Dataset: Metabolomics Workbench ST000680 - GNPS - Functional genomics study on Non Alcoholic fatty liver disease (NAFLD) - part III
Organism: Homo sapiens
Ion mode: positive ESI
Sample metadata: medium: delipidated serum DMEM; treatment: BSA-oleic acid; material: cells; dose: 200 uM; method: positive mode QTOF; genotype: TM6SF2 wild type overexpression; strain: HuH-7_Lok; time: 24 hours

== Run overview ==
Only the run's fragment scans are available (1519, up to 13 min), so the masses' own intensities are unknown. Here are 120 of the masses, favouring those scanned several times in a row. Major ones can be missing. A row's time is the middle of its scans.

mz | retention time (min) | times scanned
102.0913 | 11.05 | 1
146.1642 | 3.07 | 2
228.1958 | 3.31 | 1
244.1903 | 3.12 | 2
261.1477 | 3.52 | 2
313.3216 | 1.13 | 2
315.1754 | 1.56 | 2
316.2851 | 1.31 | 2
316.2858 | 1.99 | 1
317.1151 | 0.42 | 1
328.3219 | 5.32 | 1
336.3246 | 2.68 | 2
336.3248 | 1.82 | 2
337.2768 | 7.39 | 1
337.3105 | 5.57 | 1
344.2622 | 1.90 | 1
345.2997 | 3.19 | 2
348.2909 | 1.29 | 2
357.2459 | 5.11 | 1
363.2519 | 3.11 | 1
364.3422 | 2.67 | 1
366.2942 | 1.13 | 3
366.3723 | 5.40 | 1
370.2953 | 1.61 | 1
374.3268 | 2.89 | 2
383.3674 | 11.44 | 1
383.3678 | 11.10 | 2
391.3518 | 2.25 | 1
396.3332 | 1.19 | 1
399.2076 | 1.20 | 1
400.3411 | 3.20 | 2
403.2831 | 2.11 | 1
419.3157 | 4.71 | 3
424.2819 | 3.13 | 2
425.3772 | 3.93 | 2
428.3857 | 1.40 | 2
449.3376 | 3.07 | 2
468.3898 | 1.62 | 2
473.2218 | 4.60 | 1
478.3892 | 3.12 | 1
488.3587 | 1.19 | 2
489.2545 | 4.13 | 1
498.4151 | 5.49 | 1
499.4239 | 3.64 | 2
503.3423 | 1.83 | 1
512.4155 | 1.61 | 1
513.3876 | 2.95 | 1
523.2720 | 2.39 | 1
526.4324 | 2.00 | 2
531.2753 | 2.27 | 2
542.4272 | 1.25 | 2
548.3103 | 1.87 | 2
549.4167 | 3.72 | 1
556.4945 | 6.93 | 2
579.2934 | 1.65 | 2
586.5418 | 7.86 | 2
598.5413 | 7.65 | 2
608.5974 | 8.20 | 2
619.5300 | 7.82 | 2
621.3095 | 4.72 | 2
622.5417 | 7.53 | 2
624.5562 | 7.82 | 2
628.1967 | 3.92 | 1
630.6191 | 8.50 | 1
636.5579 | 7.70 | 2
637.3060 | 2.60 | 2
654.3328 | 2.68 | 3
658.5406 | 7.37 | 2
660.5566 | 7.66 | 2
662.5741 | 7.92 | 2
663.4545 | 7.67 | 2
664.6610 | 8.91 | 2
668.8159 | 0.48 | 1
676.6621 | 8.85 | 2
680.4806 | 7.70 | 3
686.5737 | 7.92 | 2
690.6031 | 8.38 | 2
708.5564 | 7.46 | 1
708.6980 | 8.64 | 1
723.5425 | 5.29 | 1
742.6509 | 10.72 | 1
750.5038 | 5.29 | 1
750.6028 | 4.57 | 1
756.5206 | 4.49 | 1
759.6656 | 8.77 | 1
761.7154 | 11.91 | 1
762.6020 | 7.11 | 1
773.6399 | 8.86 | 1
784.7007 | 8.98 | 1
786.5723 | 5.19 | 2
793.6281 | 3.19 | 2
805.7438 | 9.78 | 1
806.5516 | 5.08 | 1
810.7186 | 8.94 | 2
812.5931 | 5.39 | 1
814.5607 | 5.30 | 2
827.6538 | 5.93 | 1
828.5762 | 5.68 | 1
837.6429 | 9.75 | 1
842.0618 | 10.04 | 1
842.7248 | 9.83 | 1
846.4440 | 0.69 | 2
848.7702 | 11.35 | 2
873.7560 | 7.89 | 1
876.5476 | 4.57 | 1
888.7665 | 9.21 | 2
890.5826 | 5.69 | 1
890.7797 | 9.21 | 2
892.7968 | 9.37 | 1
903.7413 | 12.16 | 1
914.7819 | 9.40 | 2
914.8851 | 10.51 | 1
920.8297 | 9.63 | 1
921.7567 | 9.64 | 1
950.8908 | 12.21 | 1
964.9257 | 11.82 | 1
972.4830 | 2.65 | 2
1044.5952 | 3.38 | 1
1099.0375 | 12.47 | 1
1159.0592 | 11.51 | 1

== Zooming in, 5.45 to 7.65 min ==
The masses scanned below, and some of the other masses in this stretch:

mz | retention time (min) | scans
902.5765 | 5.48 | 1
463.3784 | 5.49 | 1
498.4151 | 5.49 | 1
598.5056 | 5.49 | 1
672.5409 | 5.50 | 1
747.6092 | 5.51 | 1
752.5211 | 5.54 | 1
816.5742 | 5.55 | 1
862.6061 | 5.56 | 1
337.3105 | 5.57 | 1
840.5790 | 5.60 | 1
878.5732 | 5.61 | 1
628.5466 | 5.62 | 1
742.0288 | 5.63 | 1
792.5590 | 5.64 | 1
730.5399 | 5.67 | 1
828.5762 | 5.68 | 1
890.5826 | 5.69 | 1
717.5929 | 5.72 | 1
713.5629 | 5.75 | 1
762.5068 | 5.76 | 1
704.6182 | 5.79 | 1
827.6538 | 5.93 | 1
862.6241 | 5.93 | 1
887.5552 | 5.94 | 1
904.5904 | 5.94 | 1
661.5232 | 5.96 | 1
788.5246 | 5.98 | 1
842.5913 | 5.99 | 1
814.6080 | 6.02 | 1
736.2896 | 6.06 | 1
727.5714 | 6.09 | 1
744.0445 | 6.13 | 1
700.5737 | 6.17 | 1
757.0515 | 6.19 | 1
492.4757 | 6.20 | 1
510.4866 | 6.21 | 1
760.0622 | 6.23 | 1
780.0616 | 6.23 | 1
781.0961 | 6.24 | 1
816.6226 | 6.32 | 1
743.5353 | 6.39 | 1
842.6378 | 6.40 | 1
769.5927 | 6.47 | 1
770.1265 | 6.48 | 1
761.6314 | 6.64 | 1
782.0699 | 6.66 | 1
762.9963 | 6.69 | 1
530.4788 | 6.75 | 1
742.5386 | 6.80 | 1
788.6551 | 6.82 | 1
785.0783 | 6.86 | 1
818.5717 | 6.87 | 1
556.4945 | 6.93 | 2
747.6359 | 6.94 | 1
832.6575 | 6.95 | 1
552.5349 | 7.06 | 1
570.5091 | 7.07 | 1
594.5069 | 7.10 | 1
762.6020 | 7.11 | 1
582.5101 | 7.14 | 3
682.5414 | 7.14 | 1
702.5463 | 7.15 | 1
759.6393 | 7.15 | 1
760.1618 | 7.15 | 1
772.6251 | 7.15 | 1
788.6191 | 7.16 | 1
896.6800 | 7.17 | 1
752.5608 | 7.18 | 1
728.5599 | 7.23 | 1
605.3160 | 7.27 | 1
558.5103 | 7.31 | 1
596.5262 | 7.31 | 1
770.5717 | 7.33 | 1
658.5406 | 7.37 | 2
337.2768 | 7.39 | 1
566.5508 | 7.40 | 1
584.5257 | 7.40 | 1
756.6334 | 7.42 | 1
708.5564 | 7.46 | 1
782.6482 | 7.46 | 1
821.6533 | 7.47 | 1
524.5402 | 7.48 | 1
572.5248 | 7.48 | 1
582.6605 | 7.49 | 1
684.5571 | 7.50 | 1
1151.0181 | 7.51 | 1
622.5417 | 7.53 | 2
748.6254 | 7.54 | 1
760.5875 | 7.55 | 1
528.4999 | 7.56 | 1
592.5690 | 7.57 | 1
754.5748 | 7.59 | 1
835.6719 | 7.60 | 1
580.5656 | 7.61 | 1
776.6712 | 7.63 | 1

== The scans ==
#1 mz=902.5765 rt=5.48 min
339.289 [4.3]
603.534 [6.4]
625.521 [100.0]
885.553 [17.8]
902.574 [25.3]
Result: C47H85NO13P+; most likely C47H81O13P as [M+NH4]+. No structure assigned. Estimated probability 1.00. Likely class: Glycerophospholipids.
Peaks: 902.574 C47H85NO13P+ precursor; 885.553 C47H82O13P+; 625.521 C41H69O4+; 603.534 C39H71O4+; 339.289 C21H39O3+

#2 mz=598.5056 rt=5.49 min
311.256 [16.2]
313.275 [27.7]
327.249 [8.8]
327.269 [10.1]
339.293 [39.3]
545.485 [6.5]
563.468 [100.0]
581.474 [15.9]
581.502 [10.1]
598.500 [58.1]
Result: C35H68NO6+; most likely C35H64O6 as [M+NH4]+. No structure assigned. Estimated probability 0.93. Likely class: Glycerolipids.
Peaks: 598.500 C35H68NO6+ precursor; 581.474 C35H65O6+; 563.468 C35H63O5+; 327.269 C23H35O+; 313.275 C19H37O3+; 311.256 C19H35O3+

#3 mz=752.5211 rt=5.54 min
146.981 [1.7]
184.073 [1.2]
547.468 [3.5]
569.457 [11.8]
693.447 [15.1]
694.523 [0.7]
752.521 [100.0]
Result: C40H76NNaO8P+; most likely C40H76NO8P as [M+Na]+. No structure assigned. Estimated probability 0.98. Likely class: Glycerophospholipids.
Peaks: 752.521 C40H76NNaO8P+ precursor; 693.447 C37H67NaO8P+; 547.468 C33H64NaO4+; 146.981 C2H5NaO4P+

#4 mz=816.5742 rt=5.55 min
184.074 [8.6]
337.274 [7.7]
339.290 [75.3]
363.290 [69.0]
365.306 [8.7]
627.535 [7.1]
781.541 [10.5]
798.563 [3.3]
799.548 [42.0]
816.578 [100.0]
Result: C44H83NO10P+; most likely C44H79O10P as [M+NH4]+. No structure assigned. Estimated probability 0.98. Likely class: Glycerophospholipids.
Peaks: 816.578 C44H83NO10P+ precursor; 799.548 C44H80O10P+; 798.563 C44H81NO9P+; 781.541 C44H78O9P+; 627.535 C41H71O4+; 365.306 C23H41O3+; 363.290 C23H39O3+; 339.290 C21H39O3+; 337.274 C21H37O3+; 184.074 C5H15NO4P+

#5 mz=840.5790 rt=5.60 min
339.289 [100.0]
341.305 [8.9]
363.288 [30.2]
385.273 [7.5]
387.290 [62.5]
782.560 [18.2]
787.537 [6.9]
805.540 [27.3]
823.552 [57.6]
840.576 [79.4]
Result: C46H83NO10P+; most likely C46H79O10P as [M+NH4]+. No structure assigned. Estimated probability 0.99. Likely class: Glycerophospholipids.
Peaks: 840.576 C46H83NO10P+ precursor; 823.552 C46H80O10P+; 805.540 C46H78O9P+; 387.290 C25H39O3+; 385.273 C25H37O3+; 363.288 C23H39O3+; 341.305 C21H41O3+; 339.289 C21H39O3+

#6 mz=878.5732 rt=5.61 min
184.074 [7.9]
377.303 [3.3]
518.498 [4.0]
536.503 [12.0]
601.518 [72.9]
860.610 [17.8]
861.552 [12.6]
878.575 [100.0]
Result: PI 36:3, C45H81O13P, [M+NH4]+; phosphatidylinositol by its class-specific fragments.
Peaks: 878.575 C45H85NO13P+ precursor; 861.552 C45H82O13P+; 601.518 C39H69O4+; 536.503 C34H66NO3+; 377.303 C24H41O3+

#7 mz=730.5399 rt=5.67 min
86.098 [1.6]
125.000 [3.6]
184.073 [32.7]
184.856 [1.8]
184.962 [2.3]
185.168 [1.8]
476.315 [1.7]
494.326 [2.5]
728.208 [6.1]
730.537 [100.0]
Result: [M+H]+ of PC 32:2, C40H76NO8P (rule-based lipid annotation). Sum composition; the individual chains are not resolved.
Peaks: 730.537 C40H77NO8P+ precursor; 494.326 C24H49NO7P+; 476.315 C24H47NO6P+; 184.073 C5H15NO4P+; 125.000 C2H6O4P+

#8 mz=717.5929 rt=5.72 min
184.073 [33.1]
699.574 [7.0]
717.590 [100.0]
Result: C40H82N2O6P+; most likely C40H81N2O6P as [M+H]+. No structure assigned. Estimated probability 0.86. Likely class: Sphingolipids.
Peaks: 717.590 C40H82N2O6P+ precursor; 184.073 C5H15NO4P+

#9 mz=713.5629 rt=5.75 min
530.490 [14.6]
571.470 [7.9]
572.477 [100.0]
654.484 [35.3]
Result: [M+Na]+ of SM 33:0;O2, C38H79N2O6P. Estimated probability 0.95.
Peaks: 654.484 C35H70NNaO6P+

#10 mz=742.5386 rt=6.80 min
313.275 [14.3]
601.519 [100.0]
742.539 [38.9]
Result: Lipid: PE 36:3 (C41H76NO8P, [M+H]+). Only the total of carbons and double bonds is known.
Peaks: 742.539 C41H77NO8P+ precursor; 601.519 C39H69O4+; 313.275 C19H37O3+

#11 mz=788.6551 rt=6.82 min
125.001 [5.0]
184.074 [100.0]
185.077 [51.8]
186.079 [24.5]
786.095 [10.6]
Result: Lipid: PC O-37:1 (C45H90NO7P, [M+H]+). Only the total of carbons and double bonds is known.
Peaks: 184.074 C5H15NO4P+; 125.001 C2H6O4P+

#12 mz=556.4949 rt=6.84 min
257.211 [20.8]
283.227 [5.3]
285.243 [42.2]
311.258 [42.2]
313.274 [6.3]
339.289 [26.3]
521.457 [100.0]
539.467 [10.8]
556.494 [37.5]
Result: diacylglycerol; DG 30:1; C33H62O5; [M+NH4]+. Only the total of carbons and double bonds is known.
Peaks: 556.494 C33H66NO5+ precursor; 539.467 C33H63O5+; 521.457 C33H61O4+; 339.289 C21H39O3+; 313.274 C19H37O3+; 311.258 C19H35O3+; 285.243 C17H33O3+; 283.227 C17H31O3+; 257.211 C15H29O3+

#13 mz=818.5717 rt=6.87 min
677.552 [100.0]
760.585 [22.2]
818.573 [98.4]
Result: [M+H]+ of PE 42:7, C47H80NO8P (rule-based lipid annotation).
Peaks: 818.573 C47H81NO8P+ precursor; 677.552 C45H73O4+

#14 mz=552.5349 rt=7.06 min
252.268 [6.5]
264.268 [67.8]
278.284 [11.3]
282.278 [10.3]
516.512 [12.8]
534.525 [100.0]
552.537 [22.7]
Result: Fragments are those of a ceramide. Mass fits Cer 18:1;O2/17:0, C35H69NO3, as [M+H]+. Double-bond positions are not determined.
Peaks: 552.537 C35H70NO3+ precursor; 534.525 C35H68NO2+; 516.512 C35H66NO+; 282.278 C18H36NO+; 278.284 C19H36N+; 264.268 C18H34N+; 252.268 C17H34N+

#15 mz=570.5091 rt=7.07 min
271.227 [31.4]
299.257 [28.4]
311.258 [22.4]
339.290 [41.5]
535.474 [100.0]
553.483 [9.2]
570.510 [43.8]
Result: Fragments are those of a diacylglycerol. Mass fits DG 31:1, C34H64O5, as [M+NH4]+. Only the total of carbons and double bonds is known.
Peaks: 570.510 C34H68NO5+ precursor; 553.483 C34H65O5+; 535.474 C34H63O4+; 339.290 C21H39O3+; 311.258 C19H35O3+; 299.257 C18H35O3+; 271.227 C16H31O3+

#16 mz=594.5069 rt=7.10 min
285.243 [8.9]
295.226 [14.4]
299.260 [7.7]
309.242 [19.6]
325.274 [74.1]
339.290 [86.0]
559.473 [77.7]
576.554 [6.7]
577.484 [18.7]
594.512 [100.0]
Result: DG 33:3, C36H64O5, [M+NH4]+; diacylglycerol by its class-specific fragments. Only the total of carbons and double bonds is known.
Peaks: 594.512 C36H68NO5+ precursor; 577.484 C36H65O5+; 559.473 C36H63O4+; 339.290 C21H39O3+; 325.274 C20H37O3+; 309.242 C19H33O3+; 295.226 C18H31O3+; 285.243 C17H33O3+

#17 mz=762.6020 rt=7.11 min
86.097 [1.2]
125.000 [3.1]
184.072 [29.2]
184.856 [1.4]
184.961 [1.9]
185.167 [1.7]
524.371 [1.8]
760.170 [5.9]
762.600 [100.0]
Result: Lipid: PC 34:0 (C42H84NO8P, [M+H]+). Sum composition; the individual chains are not resolved.
Peaks: 762.600 C42H85NO8P+ precursor; 524.371 C26H55NO7P+; 184.072 C5H15NO4P+; 125.000 C2H6O4P+; 86.097 C5H12N+

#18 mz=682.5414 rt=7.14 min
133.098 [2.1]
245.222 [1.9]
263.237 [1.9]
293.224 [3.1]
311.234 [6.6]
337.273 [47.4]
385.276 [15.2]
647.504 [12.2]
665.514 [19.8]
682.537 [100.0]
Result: The fragments point to diacylglycerol: DG 18:2_22:6, C43H68O5, [M+NH4]+.
Peaks: 682.537 C43H72NO5+ precursor; 665.514 C43H69O5+; 647.504 C43H67O4+; 337.273 C21H37O3+; 263.237 C18H31O+

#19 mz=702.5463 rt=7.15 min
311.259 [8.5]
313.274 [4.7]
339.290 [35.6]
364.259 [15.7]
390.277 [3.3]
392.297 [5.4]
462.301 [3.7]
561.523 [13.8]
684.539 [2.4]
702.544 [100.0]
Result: C39H77NO7P+; most likely C39H76NO7P as [M+H]+. No structure assigned. Estimated probability 1.00. Likely class: Glycerophospholipids.
Peaks: 702.544 C39H77NO7P+ precursor; 561.523 C37H69O3+; 390.277 C20H41NO4P+; 364.259 C18H39NO4P+; 339.290 C21H39O3+; 313.274 C19H37O3+; 311.259 C19H35O3+

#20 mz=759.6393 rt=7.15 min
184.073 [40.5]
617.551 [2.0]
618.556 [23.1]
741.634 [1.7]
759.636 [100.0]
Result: Level 3: SM 38:1;O2 | C43H87N2O6P | [M+H]+. Only the total of carbons and double bonds is known.
Peaks: 759.636 C43H88N2O6P+ precursor; 618.556 C36H77NO4P+; 184.073 C5H15NO4P+

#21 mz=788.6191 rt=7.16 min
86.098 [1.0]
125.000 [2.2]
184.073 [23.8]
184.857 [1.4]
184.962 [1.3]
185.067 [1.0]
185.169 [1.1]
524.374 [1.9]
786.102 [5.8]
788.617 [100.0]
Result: phosphatidylcholine; PC 36:1; C44H86NO8P; [M+H]+. Sum composition; the individual chains are not resolved.
Peaks: 788.617 C44H87NO8P+ precursor; 184.073 C5H15NO4P+; 125.000 C2H6O4P+

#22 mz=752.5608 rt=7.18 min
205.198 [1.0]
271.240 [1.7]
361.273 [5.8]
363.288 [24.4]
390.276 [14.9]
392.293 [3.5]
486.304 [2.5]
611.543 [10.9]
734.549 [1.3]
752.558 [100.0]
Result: C43H79NO7P+; most likely C43H78NO7P as [M+H]+. No structure assigned. Estimated probability 0.98. Likely class: Glycerophospholipids.
Peaks: 752.558 C43H79NO7P+ precursor; 734.549 C43H77NO6P+; 390.276 C20H41NO4P+; 363.288 C23H39O3+; 361.273 C23H37O3+

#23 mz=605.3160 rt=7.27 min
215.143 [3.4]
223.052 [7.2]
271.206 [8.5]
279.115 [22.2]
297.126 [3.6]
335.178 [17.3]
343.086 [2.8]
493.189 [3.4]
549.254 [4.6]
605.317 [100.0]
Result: Level 3: C33H50O6P2 | [M+H]+ | Bis (2,4-di-tert-butylphenyl) pentaerythritol diphosphite or isomer | c1cc(OP2OCC3(COP(Oc4ccc(C(C)(C)C)cc4C(C)(C)C)OC3)CO2)c(C(C)(C)C)cc1C(C)(C)C.
Peaks: 605.317 C33H51O6P2+ precursor; 335.178 C19H28O3P+; 271.206 C19H27O+; 223.052 C11H12O3P+; 215.143 C15H19O+

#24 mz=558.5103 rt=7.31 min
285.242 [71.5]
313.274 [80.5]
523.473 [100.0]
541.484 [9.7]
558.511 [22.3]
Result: The fragments point to diacylglycerol: DG 14:0_16:0, C33H64O5, [M+NH4]+. The spectrum gives chain length, not branching or attachment site.
Peaks: 558.511 C33H68NO5+ precursor; 541.484 C33H65O5+; 523.473 C33H63O4+; 313.274 C19H37O3+; 285.242 C17H33O3+

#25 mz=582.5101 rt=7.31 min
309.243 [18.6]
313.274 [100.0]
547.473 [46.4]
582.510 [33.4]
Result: DG 16:0_16:2, C35H64O5, [M+NH4]+; diacylglycerol by its class-specific fragments.
Peaks: 582.510 C35H68NO5+ precursor; 547.473 C35H63O4+; 313.274 C19H37O3+; 309.243 C19H33O3+

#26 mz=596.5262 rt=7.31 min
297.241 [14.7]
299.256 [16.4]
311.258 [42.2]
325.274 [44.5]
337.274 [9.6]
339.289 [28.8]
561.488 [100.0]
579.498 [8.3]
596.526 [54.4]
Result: Lipid: DG 33:2 (C36H66O5, [M+NH4]+). Only the total of carbons and double bonds is known.
Peaks: 596.526 C36H70NO5+ precursor; 579.498 C36H67O5+; 561.488 C36H65O4+; 339.289 C21H39O3+; 337.274 C21H37O3+; 325.274 C20H37O3+; 311.258 C19H35O3+; 299.256 C18H35O3+; 297.241 C18H33O3+

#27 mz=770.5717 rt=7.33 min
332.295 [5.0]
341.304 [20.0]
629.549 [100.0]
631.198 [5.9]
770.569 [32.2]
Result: Fragments are those of a phosphatidylethanolamine. Mass fits PE 38:3, C43H80NO8P, as [M+H]+. Only the total of carbons and double bonds is known.
Peaks: 770.569 C43H81NO8P+ precursor; 629.549 C41H73O4+; 341.304 C21H41O3+; 332.295 C22H38NO+

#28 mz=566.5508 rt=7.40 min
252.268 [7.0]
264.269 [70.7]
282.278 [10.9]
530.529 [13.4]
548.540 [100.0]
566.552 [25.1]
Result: Lipid: Cer 18:1;O2/18:0 (C36H71NO3, [M+H]+).
Peaks: 566.552 C36H72NO3+ precursor; 548.540 C36H70NO2+; 530.529 C36H68NO+; 282.278 C18H36NO+; 264.269 C18H34N+; 252.268 C17H34N+

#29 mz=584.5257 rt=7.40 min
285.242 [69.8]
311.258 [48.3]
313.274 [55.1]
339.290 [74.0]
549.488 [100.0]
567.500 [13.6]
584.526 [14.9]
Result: Lipid: DG 32:1 (C35H66O5, [M+NH4]+).
Peaks: 584.526 C35H70NO5+ precursor; 567.500 C35H67O5+; 549.488 C35H65O4+; 339.290 C21H39O3+; 313.274 C19H37O3+; 311.258 C19H35O3+; 285.242 C17H33O3+

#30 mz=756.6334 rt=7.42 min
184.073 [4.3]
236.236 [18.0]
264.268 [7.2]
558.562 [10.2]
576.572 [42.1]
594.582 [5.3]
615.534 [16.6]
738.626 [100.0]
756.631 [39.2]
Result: C44H86NO8+; most likely C44H85NO8 as [M+H]+. No structure assigned. Estimated probability 0.98. Likely class: Sphingolipids.
Peaks: 756.631 C44H86NO8+ precursor; 738.626 C44H84NO7+; 594.582 C38H76NO3+; 576.572 C38H74NO2+; 558.562 C38H72NO+; 264.268 C18H34N+; 236.236 C16H30N+

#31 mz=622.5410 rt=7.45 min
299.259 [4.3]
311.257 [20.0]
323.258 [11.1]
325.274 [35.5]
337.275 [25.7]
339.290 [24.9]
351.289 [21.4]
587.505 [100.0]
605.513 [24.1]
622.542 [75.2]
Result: Lipid: DG 35:3 (C38H68O5, [M+NH4]+).
Peaks: 622.542 C38H72NO5+ precursor; 605.513 C38H69O5+; 587.505 C38H67O4+; 351.289 C22H39O3+; 339.290 C21H39O3+; 337.275 C21H37O3+; 325.274 C20H37O3+; 323.258 C20H35O3+; 311.257 C19H35O3+; 299.259 C18H35O3+

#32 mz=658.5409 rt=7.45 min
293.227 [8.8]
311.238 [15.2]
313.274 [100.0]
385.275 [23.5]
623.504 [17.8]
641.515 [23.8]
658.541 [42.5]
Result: [M+NH4]+ of DG 16:0_22:6, C41H68O5 (rule-based lipid annotation). Double-bond positions are not determined.
Peaks: 658.541 C41H72NO5+ precursor; 641.515 C41H69O5+; 623.504 C41H67O4+; 385.275 C25H37O3+; 313.274 C19H37O3+; 311.238 C22H31O+; 293.227 C22H29+

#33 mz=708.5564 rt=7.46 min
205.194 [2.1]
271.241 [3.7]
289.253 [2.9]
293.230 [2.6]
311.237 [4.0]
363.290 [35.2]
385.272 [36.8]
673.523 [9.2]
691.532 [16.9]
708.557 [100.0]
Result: Fragments are those of a diacylglycerol. Mass fits DG 20:3_22:6, C45H70O5, as [M+NH4]+.
Peaks: 708.557 C45H74NO5+ precursor; 691.532 C45H71O5+; 385.272 C25H37O3+; 363.290 C23H39O3+; 311.237 C22H31O+; 289.253 C20H33O+; 271.241 C20H31+; 205.194 C15H25+

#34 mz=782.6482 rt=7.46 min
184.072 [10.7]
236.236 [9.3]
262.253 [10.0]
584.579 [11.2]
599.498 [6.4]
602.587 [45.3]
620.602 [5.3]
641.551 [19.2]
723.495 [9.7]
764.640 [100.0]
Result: C46H88NO8+; most likely C46H87NO8 as [M+H]+. No structure assigned. Estimated probability 0.97. Likely class: Sphingolipids.
Peaks: 764.640 C46H86NO7+; 602.587 C40H76NO2+; 262.253 C18H32N+; 236.236 C16H30N+

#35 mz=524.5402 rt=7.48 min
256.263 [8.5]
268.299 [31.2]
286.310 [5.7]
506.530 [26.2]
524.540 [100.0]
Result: C34H70NO2+; most likely C34H69NO2 as [M+H]+. No structure assigned. Estimated probability 0.99.
Peaks: 524.540 C34H70NO2+ precursor; 506.530 C34H68NO+; 286.310 C18H40NO+; 268.299 C18H38N+; 256.263 C16H34NO+

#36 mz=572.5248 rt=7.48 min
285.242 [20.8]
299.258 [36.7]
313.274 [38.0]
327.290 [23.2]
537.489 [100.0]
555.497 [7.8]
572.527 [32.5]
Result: diacylglycerol; DG 31:0; C34H66O5; [M+NH4]+.
Peaks: 572.527 C34H70NO5+ precursor; 555.497 C34H67O5+; 537.489 C34H65O4+; 327.290 C20H39O3+; 313.274 C19H37O3+; 299.258 C18H35O3+; 285.242 C17H33O3+

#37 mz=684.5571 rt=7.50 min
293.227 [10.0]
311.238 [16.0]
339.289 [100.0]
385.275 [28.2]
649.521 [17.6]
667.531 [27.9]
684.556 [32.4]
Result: Lipid: DG 18:1_22:6 (C43H70O5, [M+NH4]+). Chain lengths come from the fragments; sn-positions and double-bond positions are open.
Peaks: 684.556 C43H74NO5+ precursor; 667.531 C43H71O5+; 649.521 C43H69O4+; 385.275 C25H37O3+; 339.289 C21H39O3+; 311.238 C22H31O+; 293.227 C22H29+

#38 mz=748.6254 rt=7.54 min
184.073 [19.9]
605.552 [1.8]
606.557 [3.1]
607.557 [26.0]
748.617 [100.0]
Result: ether phosphatidylcholine; PC O-34:0; C42H86NO7P; [M+H]+.
Peaks: 748.617 C42H87NO7P+ precursor; 606.557 C35H77NO4P+; 605.552 C39H73O4+; 184.073 C5H15NO4P+

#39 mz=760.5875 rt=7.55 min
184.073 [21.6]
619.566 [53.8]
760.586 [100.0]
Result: Ion formula C42H83NO8P+; adduct and structure open. Estimated probability 0.99. Likely class: Glycerophospholipids.
Peaks: 760.586 C42H83NO8P+ precursor; 619.566 C40H75O4+; 184.073 C5H15NO4P+

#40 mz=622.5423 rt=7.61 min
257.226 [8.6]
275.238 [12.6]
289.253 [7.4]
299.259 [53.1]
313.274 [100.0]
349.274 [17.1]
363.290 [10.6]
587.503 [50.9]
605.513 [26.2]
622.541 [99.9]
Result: Level 3: DG 35:3 | C38H68O5 | [M+NH4]+.
Peaks: 622.541 C38H72NO5+ precursor; 605.513 C38H69O5+; 587.503 C38H67O4+; 363.290 C23H39O3+; 349.274 C22H37O3+; 313.274 C19H37O3+; 299.259 C18H35O3+; 289.253 C20H33O+; 275.238 C19H31O+; 257.226 C19H29+

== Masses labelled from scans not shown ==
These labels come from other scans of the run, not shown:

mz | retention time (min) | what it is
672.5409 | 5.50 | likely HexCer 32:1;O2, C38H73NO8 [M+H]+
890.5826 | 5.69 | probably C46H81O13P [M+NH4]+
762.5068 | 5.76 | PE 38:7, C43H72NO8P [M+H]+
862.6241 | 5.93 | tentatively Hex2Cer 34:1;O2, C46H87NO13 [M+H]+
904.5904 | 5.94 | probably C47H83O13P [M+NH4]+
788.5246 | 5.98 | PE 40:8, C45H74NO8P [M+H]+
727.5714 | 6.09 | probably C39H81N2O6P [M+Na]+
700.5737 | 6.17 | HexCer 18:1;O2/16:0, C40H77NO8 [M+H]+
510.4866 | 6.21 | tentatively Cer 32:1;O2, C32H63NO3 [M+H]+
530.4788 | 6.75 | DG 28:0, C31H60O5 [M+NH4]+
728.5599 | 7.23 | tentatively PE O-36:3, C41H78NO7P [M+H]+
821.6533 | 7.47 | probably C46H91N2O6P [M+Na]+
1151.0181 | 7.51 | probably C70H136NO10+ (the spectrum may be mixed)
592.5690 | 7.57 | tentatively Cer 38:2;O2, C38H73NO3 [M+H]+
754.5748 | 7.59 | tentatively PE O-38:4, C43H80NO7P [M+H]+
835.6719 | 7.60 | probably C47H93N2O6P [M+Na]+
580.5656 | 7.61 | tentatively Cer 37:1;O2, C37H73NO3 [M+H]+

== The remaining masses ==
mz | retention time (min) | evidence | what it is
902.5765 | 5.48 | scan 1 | probably C47H81O13P [M+NH4]+
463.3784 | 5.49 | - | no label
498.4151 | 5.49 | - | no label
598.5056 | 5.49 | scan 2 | probably C35H64O6 [M+NH4]+
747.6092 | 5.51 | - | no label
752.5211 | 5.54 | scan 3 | probably C40H76NO8P [M+Na]+
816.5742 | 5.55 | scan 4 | probably C44H79O10P [M+NH4]+
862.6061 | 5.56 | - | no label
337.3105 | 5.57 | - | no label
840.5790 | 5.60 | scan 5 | probably C46H79O10P [M+NH4]+
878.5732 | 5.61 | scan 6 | PI 36:3, C45H81O13P [M+NH4]+
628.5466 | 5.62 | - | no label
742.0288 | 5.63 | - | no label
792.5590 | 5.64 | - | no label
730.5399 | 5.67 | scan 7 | PC 32:2, C40H76NO8P [M+H]+
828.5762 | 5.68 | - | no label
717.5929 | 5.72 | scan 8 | probably C40H81N2O6P [M+H]+
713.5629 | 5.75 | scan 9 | SM 33:0;O2, C38H79N2O6P [M+Na]+
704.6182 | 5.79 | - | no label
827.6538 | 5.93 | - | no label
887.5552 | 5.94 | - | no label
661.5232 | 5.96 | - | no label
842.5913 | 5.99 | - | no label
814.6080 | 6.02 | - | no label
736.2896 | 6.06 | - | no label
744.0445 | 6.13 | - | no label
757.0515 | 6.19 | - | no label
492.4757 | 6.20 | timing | probably [M+H-H2O]+ of the molecule that gives 510.4866 (tentatively Cer 32:1;O2)
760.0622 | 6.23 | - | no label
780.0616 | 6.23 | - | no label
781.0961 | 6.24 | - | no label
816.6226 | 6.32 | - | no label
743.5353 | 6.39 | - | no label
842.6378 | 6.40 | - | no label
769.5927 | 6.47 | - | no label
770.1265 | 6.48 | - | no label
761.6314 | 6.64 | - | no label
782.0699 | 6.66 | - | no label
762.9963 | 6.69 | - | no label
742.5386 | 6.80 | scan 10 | PE 36:3, C41H76NO8P [M+H]+
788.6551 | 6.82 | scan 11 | PC O-37:1, C45H90NO7P [M+H]+
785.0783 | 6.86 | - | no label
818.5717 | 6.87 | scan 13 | PE 42:7, C47H80NO8P [M+H]+
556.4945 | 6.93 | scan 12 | DG 30:1, C33H62O5 [M+NH4]+
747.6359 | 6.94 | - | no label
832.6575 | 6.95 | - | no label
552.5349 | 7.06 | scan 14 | Cer 18:1;O2/17:0, C35H69NO3 [M+H]+
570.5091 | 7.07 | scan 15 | DG 31:1, C34H64O5 [M+NH4]+
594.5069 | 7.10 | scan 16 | DG 33:3, C36H64O5 [M+NH4]+
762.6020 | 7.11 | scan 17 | PC 34:0, C42H84NO8P [M+H]+
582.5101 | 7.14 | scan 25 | DG 16:0_16:2, C35H64O5 [M+NH4]+
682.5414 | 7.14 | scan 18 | DG 18:2_22:6, C43H68O5 [M+NH4]+
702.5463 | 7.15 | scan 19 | probably C39H76NO7P [M+H]+
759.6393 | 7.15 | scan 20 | SM 38:1;O2, C43H87N2O6P [M+H]+
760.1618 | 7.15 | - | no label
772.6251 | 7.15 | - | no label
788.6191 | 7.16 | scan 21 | PC 36:1, C44H86NO8P [M+H]+
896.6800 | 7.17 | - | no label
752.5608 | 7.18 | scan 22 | probably C43H78NO7P [M+H]+
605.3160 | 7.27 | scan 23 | tentatively Bis (2,4-di-tert-butylphenyl) pentaerythritol diphosphite or an isomer, C33H50O6P2 [M+H]+, usually a lab contaminant
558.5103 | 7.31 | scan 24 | DG 14:0_16:0, C33H64O5 [M+NH4]+
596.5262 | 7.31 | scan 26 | DG 33:2, C36H66O5 [M+NH4]+
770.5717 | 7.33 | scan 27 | PE 38:3, C43H80NO8P [M+H]+
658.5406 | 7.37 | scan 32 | DG 16:0_22:6, C41H68O5 [M+NH4]+
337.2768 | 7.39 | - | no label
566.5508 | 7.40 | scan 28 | Cer 18:1;O2/18:0, C36H71NO3 [M+H]+
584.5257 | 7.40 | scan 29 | DG 32:1, C35H66O5 [M+NH4]+
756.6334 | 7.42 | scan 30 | probably C44H85NO8 [M+H]+
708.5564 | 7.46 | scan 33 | DG 20:3_22:6, C45H70O5 [M+NH4]+
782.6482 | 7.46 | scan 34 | probably C46H87NO8 [M+H]+
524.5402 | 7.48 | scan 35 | probably C34H69NO2 [M+H]+
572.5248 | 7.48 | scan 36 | DG 31:0, C34H66O5 [M+NH4]+
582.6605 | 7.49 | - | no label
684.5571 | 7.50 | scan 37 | DG 18:1_22:6, C43H70O5 [M+NH4]+
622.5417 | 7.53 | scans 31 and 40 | DG 35:3, C38H68O5 [M+NH4]+
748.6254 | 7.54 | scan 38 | PC O-34:0, C42H86NO7P [M+H]+
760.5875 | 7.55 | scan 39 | C42H83NO8P+
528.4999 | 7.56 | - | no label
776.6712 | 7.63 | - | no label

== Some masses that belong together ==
- At 6.21 min, 2 masses probably come from one molecule, tentatively Cer 32:1;O2 (C32H63NO3): 510.4866 [M+H]+ and 492.4757 [M+H-H2O]+.